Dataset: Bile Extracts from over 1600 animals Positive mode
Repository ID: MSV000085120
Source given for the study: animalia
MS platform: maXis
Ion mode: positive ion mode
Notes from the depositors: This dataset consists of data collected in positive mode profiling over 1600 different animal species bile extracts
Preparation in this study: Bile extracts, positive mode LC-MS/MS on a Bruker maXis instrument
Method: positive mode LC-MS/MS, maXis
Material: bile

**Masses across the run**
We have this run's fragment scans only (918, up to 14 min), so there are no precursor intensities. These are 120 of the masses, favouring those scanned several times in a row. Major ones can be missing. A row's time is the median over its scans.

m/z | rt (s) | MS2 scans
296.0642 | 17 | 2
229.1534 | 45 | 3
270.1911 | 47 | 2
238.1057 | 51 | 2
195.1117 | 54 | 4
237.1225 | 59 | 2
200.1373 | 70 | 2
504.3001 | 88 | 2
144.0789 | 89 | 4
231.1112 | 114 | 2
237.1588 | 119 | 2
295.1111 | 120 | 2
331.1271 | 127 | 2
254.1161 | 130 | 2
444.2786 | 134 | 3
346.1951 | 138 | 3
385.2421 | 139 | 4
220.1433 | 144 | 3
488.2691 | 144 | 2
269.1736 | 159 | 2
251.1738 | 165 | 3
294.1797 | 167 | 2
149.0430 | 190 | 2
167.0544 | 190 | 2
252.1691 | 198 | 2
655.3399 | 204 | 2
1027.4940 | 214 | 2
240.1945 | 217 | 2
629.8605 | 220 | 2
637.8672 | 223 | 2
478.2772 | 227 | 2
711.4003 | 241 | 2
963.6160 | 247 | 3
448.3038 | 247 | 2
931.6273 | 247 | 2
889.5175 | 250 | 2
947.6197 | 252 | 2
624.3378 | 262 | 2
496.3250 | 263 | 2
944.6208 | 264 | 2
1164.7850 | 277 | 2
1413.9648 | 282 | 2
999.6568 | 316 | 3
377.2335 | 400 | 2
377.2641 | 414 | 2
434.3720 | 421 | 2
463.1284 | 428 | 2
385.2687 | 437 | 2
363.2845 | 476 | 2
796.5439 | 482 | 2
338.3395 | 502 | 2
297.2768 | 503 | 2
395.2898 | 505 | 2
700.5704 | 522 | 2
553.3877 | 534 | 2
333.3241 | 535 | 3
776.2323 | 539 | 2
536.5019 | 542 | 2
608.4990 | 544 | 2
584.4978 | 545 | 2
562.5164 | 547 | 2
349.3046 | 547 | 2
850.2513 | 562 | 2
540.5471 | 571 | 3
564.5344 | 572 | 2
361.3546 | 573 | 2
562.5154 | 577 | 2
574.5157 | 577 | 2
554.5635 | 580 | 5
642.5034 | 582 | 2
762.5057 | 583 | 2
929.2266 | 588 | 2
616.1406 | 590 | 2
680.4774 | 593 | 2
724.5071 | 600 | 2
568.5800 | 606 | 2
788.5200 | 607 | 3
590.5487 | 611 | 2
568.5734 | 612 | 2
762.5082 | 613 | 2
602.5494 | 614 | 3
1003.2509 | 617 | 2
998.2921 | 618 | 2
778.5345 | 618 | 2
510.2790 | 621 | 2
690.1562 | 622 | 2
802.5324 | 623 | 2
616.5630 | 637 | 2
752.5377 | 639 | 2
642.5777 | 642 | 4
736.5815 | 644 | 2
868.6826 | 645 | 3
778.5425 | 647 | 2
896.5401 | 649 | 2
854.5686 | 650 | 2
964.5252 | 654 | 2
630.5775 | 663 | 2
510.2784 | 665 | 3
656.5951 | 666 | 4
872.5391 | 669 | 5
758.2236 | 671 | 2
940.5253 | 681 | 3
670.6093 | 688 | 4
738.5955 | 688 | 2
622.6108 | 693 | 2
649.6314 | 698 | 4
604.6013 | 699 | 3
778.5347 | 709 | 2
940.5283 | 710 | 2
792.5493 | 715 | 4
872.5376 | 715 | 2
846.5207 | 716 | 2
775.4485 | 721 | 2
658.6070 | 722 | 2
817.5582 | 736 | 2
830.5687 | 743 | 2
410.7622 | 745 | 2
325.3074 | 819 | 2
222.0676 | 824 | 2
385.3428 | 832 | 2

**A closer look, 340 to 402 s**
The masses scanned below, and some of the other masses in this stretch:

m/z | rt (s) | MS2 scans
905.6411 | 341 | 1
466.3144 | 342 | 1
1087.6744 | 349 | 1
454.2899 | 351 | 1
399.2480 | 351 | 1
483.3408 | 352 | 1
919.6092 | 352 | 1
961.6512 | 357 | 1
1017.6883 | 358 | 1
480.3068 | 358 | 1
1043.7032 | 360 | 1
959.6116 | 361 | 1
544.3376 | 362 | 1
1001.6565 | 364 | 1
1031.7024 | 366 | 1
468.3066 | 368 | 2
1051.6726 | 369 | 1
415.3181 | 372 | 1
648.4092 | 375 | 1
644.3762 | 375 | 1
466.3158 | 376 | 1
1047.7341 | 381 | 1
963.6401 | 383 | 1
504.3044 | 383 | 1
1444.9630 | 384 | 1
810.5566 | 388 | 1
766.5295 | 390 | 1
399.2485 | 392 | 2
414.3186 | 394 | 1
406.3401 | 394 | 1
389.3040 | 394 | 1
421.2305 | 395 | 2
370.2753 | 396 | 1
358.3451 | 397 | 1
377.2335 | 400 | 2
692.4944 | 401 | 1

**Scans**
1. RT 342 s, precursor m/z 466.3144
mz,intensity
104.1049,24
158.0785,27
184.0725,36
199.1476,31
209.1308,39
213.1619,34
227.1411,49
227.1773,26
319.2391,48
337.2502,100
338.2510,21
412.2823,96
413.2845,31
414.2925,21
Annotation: Formula C26H43NO6, ion [M+H]+. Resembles glycocholic acid (CC(CCC(=O)NCC(=O)O)C1CCC2C3C(O)CC4CC(O)CCC4(C)C3CC(O)C12C) but not peak for peak; possibly an isomer. (Lipids and lipid-like molecules / Steroids and steroid derivatives).
Peaks:
- m/z 199.1476 C15H19+
- m/z 209.1308 C16H17+
- m/z 213.1619 C16H21+
- m/z 227.1411 C16H19O+
- m/z 227.1773 C17H23+
- m/z 319.2391 C24H31+
- m/z 337.2502 C24H33O+
- m/z 412.2823 C26H38NO3+

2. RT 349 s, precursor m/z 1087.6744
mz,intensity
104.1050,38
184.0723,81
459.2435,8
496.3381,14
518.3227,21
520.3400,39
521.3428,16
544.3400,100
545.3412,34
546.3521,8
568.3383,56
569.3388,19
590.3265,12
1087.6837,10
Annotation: The ion is C56H101N2O14P2+. Much of the strong signal is not assigned to this ion.

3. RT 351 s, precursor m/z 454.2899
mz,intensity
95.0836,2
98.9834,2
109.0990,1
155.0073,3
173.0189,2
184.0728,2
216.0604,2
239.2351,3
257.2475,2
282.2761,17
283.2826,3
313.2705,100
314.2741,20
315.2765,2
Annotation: [M+H]+ of LPE 16:0, C21H44NO7P (rule-based lipid annotation). The spectrum gives chain length, not branching or attachment site.
Peaks:
- m/z 282.2761 C18H36NO+
- m/z 313.2705 C19H37O3+

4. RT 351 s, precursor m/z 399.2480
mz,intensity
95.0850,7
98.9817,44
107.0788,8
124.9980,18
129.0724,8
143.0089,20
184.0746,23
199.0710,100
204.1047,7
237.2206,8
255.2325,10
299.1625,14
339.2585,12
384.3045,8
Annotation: Tentatively Tri(butoxyethyl)phosphate, CCCCOCCOP(=O)(OCCOCCCC)OCCOCCCC (C18H39O7P, [M+H]+). Likely class: Organic phosphoric acids and derivatives.
Peaks:
- m/z 95.0850 C7H11+
- m/z 124.9980 C2H6O4P+
- m/z 143.0089 C2H8O5P+
- m/z 199.0710 C6H16O5P+
- m/z 237.2206 C16H29O+
Structure candidates for C18H39O7P [M+H]+, most likely first:
- Tri(butoxyethyl)phosphate, CCCCOCCOP(=O)(OCCOCCCC)OCCOCCCC 60%
- tris[1-(2-methylpropoxy)ethyl] phosphate, CC(C)COC(C)OP(=O)(OC(C)OCC(C)C)OC(C)OCC(C)C 14%
- other 26%

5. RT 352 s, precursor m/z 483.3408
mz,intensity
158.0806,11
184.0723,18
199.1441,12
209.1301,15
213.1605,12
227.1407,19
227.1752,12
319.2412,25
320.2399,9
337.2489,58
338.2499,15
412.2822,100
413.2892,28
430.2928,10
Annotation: Level 3: C26H43NO6 | [M+NH4]+ | glycocholic acid or isomer | CC(CCC(=O)NCC(=O)O)C1CCC2C3C(O)CC4CC(O)CCC4(C)C3CC(O)C12C.
Peaks:
- m/z 158.0806 C7H12NO3+
- m/z 209.1301 C16H17+
- m/z 213.1605 C16H21+
- m/z 227.1407 C16H19O+
- m/z 319.2412 C24H31+
- m/z 320.2399 C16H34NO5+
- m/z 337.2489 C24H33O+
- m/z 412.2822 C26H38NO3+
- m/z 413.2892 C26H39NO3+•
- m/z 430.2928 C26H40NO4+

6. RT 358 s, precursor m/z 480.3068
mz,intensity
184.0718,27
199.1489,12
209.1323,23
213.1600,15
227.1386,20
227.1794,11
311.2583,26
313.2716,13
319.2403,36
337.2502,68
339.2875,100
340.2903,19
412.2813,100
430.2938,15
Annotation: Ion formula probably C23H47NO7P+.
Peaks:
- m/z 184.0718 C5H15NO4P+
- m/z 227.1386 C9H24O4P+
- m/z 311.2583 C22H33N+•
- m/z 313.2716 C19H37O3+
- m/z 339.2875 C21H39O3+

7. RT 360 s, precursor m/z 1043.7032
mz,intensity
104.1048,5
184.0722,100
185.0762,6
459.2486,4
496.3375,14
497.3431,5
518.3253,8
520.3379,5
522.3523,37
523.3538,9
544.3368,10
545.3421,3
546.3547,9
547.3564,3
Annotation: The ion is C52H105N2O14P2+. Likely class: Glycerophospholipids.
Peaks:
- m/z 184.0722 C5H15NO4P+

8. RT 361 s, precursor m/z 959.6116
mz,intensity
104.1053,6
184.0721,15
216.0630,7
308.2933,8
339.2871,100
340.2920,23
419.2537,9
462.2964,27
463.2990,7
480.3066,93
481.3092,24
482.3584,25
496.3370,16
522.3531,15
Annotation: The ion is C46H93N2O14P2+.
Peaks:
- m/z 104.1053 C5H14NO+
- m/z 184.0721 C5H15NO4P+
- m/z 216.0630 C12H10NO3+
- m/z 308.2933 C20H38NO+

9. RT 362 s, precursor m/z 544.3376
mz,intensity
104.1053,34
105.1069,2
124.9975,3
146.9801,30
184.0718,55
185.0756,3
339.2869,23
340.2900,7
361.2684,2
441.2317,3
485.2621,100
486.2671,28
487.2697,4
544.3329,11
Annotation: C26H52NNaO7P+; most likely C26H52NO7P as [M+Na]+. No structure assigned. Likely class: Glycerophospholipids.
Peaks:
- m/z 104.1053 C5H14NO+
- m/z 146.9801 C2H5NaO4P+
- m/z 339.2869 C21H39O3+
- m/z 485.2621 C23H43NaO7P+
- m/z 544.3329 precursor

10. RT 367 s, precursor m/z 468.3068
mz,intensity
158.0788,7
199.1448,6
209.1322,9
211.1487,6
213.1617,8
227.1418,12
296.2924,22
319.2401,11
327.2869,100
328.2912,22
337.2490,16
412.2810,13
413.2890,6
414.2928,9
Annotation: LPE 17:0, C22H46NO7P, [M+H]+; lysophosphatidylethanolamine by its class-specific fragments.
Peaks:
- m/z 158.0788 C7H12NO3+
- m/z 213.1617 C16H21+
- m/z 227.1418 C16H19O+
- m/z 296.2924 C19H38NO+
- m/z 327.2869 C20H39O3+
- m/z 337.2490 C17H38O4P+
- m/z 412.2810 C19H43NO6P+
- m/z 414.2928 C19H45NO6P+

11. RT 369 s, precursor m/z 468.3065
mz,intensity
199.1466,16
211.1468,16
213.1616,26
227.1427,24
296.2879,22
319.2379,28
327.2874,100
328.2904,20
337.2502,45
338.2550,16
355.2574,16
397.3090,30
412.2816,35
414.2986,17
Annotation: The ion is C22H47NO7P+.
Peaks:
- m/z 199.1466 C15H19+
- m/z 211.1468 C16H19+
- m/z 213.1616 C16H21+
- m/z 319.2379 C17H36O3P+
- m/z 327.2874 C20H39O3+
- m/z 355.2574 C17H40O5P+

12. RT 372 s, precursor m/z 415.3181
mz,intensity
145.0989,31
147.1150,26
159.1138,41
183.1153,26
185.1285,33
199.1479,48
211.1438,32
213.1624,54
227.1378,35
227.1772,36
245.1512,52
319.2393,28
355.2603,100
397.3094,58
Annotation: [M+H-2H2O]+ of C27H46O5; a weak lead is CC(C)OC(=O)CCC(C)C1CCC2C3C(O)CC4CC(O)CCC4(C)C3CC(O)C12C or something close to it. Likely class: Steroids and steroid derivatives.
Peaks:
- m/z 145.0989 C11H13+
- m/z 147.1150 C11H15+
- m/z 183.1153 C14H15+
- m/z 213.1624 C16H21+
- m/z 227.1772 C17H23+
- m/z 245.1512 C16H21O2+
- m/z 319.2393 C24H31+
- m/z 355.2603 C24H35O2+
Structure candidates for C27H46O5 [M+H-2H2O]+, most likely first:
- CC(C)OC(=O)CCC(C)C1CCC2C3C(O)CC4CC(O)CCC4(C)C3CC(O)C12C 39%
- CCCOC(=O)CCC(C)C1CCC2C3C(O)CC4CC(O)CCC4(C)C3CC(O)C12C 12%
- CC(C)OC1CCC2(C)C(C1)CC(O)C1C2CC(O)C2(C)C(C(C)CCC(=O)O)CCC12 6%
- other 43%

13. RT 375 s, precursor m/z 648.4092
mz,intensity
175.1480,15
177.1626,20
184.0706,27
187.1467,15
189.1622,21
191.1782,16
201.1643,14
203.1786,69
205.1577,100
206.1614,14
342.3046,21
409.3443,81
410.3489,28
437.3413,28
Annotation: Not annotated.

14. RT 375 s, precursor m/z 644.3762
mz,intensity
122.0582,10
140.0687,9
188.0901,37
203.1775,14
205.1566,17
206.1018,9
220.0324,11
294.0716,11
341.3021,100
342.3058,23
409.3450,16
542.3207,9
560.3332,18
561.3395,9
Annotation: C29H59NO12P+; most likely C29H58NO12P as [M+H]+. No structure assigned. Likely class: Glycerophospholipids.
Peaks:
- m/z 122.0582 C7H8NO+
- m/z 140.0687 C7H10NO2+
- m/z 188.0901 C8H14NO4+
- m/z 203.1775 C15H23+
- m/z 205.1566 C14H21O+
- m/z 206.1018 C8H16NO5+
- m/z 341.3021 C21H41O3+
- m/z 542.3207 C28H49NO7P+
- m/z 560.3332 C28H51NO8P+
Structure candidates for C29H58NO12P [M+H]+, most likely first:
- CCCCCCCCCCCCCCCCCC(=O)OCC(O)COP(=O)(O)OCCNCC1(O)OCC(O)C(O)C1O 32%
- CCCCCCCCCCCCCCCCCC(=O)OC(CO)COP(=O)(O)OCCNCC1(O)OCC(O)C(O)C1O 17%
- other 51%

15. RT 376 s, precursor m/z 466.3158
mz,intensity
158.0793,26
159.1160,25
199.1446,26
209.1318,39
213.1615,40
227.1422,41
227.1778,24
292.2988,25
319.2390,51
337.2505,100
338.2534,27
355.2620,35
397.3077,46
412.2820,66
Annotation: Likely glycohyocholic acid, CC(CCC(=O)NCC(=O)O)C1CCC2C3C(O)C(O)C4CC(O)CCC4(C)C3CCC12C or a close isomer (C26H43NO6, [M+H]+). Likely class: Steroids and steroid derivatives. This scan alone may not settle the call.
Peaks:
- m/z 158.0793 C7H12NO3+
- m/z 159.1160 C12H15+
- m/z 209.1318 C16H17+
- m/z 213.1615 C16H21+
- m/z 227.1422 C16H19O+
- m/z 227.1778 C17H23+
- m/z 292.2988 C20H38N+
- m/z 319.2390 C24H31+
- m/z 337.2505 C24H33O+
- m/z 355.2620 C24H35O2+
- m/z 412.2820 C26H38NO3+
Structure candidates for C26H43NO6 [M+H]+, most likely first:
- glycohyocholic acid, CC(CCC(=O)NCC(=O)O)C1CCC2C3C(O)C(O)C4CC(O)CCC4(C)C3CCC12C 43%
- CC(CCC(=O)NCC(=O)O)C1CCC2C3CC(O)C4(O)CC(O)CCC4(C)C3CCC12C 7%
- CC(CCC(=O)NCC(=O)O)C1CCC2C3(O)CCC4CC(O)CCC4(C)C3CC(O)C12C 5%
- other 45%

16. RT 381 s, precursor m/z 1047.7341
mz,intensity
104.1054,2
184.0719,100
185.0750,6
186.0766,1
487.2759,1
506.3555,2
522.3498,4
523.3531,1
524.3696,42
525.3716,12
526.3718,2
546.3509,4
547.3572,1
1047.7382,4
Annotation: Ion formula probably C52H109N2O14P2+. Likely class: Glycerophospholipids.
Peaks:
- m/z 184.0719 C5H15NO4P+

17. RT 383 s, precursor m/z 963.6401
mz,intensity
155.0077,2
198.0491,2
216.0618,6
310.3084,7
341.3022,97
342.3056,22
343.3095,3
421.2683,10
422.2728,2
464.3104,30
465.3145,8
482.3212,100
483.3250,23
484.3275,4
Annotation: The ion is C46H97N2O14P2+. Likely class: Glycerophospholipids.
Peaks:
- m/z 216.0618 C5H15NO6P+
- m/z 310.3084 C20H40NO+
- m/z 341.3022 C21H41O3+

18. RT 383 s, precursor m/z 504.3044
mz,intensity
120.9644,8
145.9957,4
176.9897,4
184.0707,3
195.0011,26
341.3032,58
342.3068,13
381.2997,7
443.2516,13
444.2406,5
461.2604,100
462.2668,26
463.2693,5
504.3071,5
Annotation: Level 3: C23H48NO7P | [M+Na]+ | LPE 18:0 or isomer. The spectrum gives chain length, not branching or attachment site. Compound class: lysophosphatidylethanolamine.
Peaks:
- m/z 145.9957 C2H6NNaO3P+
- m/z 176.9897 C3H7NaO5P+
- m/z 195.0011 C3H9NaO6P+
- m/z 341.3032 C21H41O3+
- m/z 443.2516 C21H41NaO6P+
- m/z 461.2604 C21H43NaO7P+
- m/z 504.3071 precursor

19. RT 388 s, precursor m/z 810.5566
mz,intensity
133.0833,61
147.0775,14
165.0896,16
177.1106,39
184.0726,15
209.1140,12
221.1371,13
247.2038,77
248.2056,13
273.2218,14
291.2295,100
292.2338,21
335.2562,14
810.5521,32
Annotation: [M+NH4]+ of C41H76O14; a weak lead is CCCCCCCCCc1ccc(OCCOCCOCCOCCOCCOCCOCCOCCOCCOCCOCCOCCOCCO)cc1 or something close to it.
Peaks:
- m/z 165.0896 C10H13O2+
- m/z 177.1106 C8H17O4+
- m/z 209.1140 C12H17O3+
- m/z 221.1371 C10H21O5+
- m/z 247.2038 C17H27O+
- m/z 291.2295 C19H31O2+
- m/z 335.2562 C21H35O3+
- m/z 810.5521 precursor
Structure candidates for C41H76O14 [M+NH4]+, most likely first:
- CCCCCCCCCc1ccc(OCCOCCOCCOCCOCCOCCOCCOCCOCCOCCOCCOCCOCCO)cc1 38%
- CCC(C)CCC(CC)c1ccc(OCCOCCOCCOCCOCCOCCOCCOCCOCCOCCOCCOCCOCCO)cc1 6%
- CCCCCCC(C)(C)c1ccc(OCCOCCOCCOCCOCCOCCOCCOCCOCCOCCOCCOCCOCCO)cc1 5%
- CCCCCC(C)(CC)c1ccc(OCCOCCOCCOCCOCCOCCOCCOCCOCCOCCOCCOCCOCCO)cc1 4%
- other 47%

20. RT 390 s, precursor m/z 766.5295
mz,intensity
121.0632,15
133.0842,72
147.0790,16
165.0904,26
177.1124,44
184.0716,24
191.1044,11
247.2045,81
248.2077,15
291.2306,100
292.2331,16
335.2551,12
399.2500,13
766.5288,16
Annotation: The ion is C39H76NO13+. Likely class: Phenol ethers.
Peaks:
- m/z 121.0632 C8H9O+
- m/z 133.0842 C6H13O3+
- m/z 147.0790 C10H11O+
- m/z 165.0904 C10H13O2+
- m/z 177.1124 C11H15NO+•
- m/z 191.1044 C12H15O2+
- m/z 247.2045 C17H27O+
- m/z 291.2306 C19H31O2+
- m/z 335.2551 C21H35O3+
- m/z 399.2500 C25H35O4+
- m/z 766.5288 precursor

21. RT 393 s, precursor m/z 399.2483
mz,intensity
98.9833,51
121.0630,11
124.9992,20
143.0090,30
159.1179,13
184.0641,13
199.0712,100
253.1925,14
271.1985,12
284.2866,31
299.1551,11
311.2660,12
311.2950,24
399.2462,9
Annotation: Tentatively Tri(butoxyethyl)phosphate, CCCCOCCOP(=O)(OCCOCCCC)OCCOCCCC (C18H39O7P, [M+H]+). Likely class: Organic phosphoric acids and derivatives.
Peaks:
- m/z 98.9833 H4O4P+
- m/z 121.0630 C8H9O+
- m/z 124.9992 C2H6O4P+
- m/z 143.0090 C2H8O5P+
- m/z 199.0712 C6H16O5P+
- m/z 399.2462 precursor
Structure candidates for C18H39O7P [M+H]+, most likely first:
- Tri(butoxyethyl)phosphate, CCCCOCCOP(=O)(OCCOCCCC)OCCOCCCC 61%
- tris[1-(2-methylpropoxy)ethyl] phosphate, CC(C)COC(C)OP(=O)(OC(C)OCC(C)C)OC(C)OCC(C)C 15%
- other 24%

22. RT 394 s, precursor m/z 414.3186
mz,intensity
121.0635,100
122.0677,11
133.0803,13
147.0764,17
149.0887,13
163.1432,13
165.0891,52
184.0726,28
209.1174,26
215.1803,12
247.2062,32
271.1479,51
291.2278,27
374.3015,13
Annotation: The ion is C23H44NO5+.

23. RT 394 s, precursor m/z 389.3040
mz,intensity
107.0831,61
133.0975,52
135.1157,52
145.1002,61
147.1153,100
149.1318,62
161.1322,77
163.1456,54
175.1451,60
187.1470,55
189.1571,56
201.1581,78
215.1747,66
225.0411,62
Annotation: The ion is C25H41O3+.

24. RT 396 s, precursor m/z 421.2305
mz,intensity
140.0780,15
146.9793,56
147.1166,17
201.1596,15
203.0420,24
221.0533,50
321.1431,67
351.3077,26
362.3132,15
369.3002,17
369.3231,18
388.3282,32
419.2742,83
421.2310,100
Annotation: The ion is C18H39NaO7P+.

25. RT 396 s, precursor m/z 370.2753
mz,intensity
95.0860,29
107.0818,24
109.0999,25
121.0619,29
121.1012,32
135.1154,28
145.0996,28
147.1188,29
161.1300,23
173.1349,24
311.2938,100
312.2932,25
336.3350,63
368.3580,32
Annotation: Fragments with one fitting formula: 145.0996 C11H13+, 135.1154 C10H15+, 109.0999 C8H13+.

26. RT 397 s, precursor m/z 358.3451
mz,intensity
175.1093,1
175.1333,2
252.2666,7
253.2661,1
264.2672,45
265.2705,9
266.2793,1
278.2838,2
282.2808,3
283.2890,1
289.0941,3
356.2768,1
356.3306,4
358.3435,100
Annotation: Ion formula probably C25H44N+.
Peaks:
- m/z 252.2666 C17H34N+
- m/z 264.2672 C18H34N+
- m/z 358.3435 precursor

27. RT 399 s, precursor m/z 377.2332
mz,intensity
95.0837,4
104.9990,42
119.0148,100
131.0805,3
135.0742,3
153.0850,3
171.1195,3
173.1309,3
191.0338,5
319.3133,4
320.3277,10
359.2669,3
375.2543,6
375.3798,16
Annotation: Ion formula probably C19H37O5S+.
Peaks:
- m/z 95.0837 C7H11+
- m/z 104.9990 C3H5O2S+
- m/z 119.0148 C4H7O2S+

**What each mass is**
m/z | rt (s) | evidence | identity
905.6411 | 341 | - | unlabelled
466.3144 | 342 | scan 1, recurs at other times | tentatively glycocholic acid or an isomer, C26H43NO6 [M+H]+ (perhaps background, or a peak's tail)
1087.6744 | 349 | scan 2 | probably C56H101N2O14P2+ (the spectrum may be mixed)
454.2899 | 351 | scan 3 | LPE 16:0, C21H44NO7P [M+H]+
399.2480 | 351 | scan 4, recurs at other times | tentatively Tri(butoxyethyl)phosphate, C18H39O7P [M+H]+, usually a lab contaminant (perhaps background, or a peak's tail)
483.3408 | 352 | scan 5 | tentatively glycocholic acid or an isomer, C26H43NO6 [M+NH4]+
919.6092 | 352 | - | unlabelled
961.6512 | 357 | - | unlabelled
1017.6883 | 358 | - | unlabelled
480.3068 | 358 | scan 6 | tentatively C23H47NO7P+
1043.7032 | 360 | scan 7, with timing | probably [2M+H]+ of the molecule that gives 544.3376 (C26H52NO7P)
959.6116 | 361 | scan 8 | C46H93N2O14P2+
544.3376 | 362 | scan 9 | probably C26H52NO7P [M+Na]+
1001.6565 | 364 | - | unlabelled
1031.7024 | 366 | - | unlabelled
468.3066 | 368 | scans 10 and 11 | LPE 17:0, C22H46NO7P [M+H]+
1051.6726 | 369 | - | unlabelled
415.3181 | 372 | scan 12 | tentatively CC(C)OC(=O)CCC(C)C1CCC2C3C(O)CC4CC(O)CCC4(C)C3CC(O)C12C or an isomer, C27H46O5 [M+H-2H2O]+
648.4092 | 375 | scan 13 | unlabelled
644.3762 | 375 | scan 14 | probably C29H58NO12P [M+H]+
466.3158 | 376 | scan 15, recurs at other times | likely glycohyocholic acid or an isomer, C26H43NO6 [M+H]+ (perhaps background, or a peak's tail)
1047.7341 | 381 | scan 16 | tentatively C52H109N2O14P2+
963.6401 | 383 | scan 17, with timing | probably [2M+H]+ of the molecule that gives 504.3044 (tentatively LPE 18:0 or an isomer)
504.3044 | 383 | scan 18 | tentatively LPE 18:0 or an isomer, C23H48NO7P [M+Na]+
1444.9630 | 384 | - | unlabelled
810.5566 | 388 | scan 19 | tentatively CCCCCCCCCc1ccc(OCCOCCOCCOCCOCCOCCOCCOCCOCCOCCOCCOCCOCCO)cc1 or an isomer, C41H76O14 [M+NH4]+, usually a lab contaminant
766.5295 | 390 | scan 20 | C39H76NO13+
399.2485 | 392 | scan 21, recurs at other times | tentatively Tri(butoxyethyl)phosphate, C18H39O7P [M+H]+, usually a lab contaminant (perhaps background, or a peak's tail)
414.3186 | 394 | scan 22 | probably C23H44NO5+
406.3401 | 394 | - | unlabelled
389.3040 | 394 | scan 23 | probably C25H41O3+
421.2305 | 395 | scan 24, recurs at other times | probably C18H39NaO7P+ (perhaps background, or a peak's tail)
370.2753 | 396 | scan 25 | unlabelled
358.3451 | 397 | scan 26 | tentatively C25H44N+
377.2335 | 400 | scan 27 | tentatively C19H37O5S+
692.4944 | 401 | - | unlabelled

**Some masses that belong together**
- At 362 s, 2 masses probably come from one molecule, C26H52NO7P: 544.3376 [M+Na]+ and 1043.7032 [2M+H]+.
- At 383 s, 2 masses probably come from one molecule, tentatively LPE 18:0 or an isomer (C23H48NO7P): 504.3044 [M+Na]+ and 963.6401 [2M+H]+.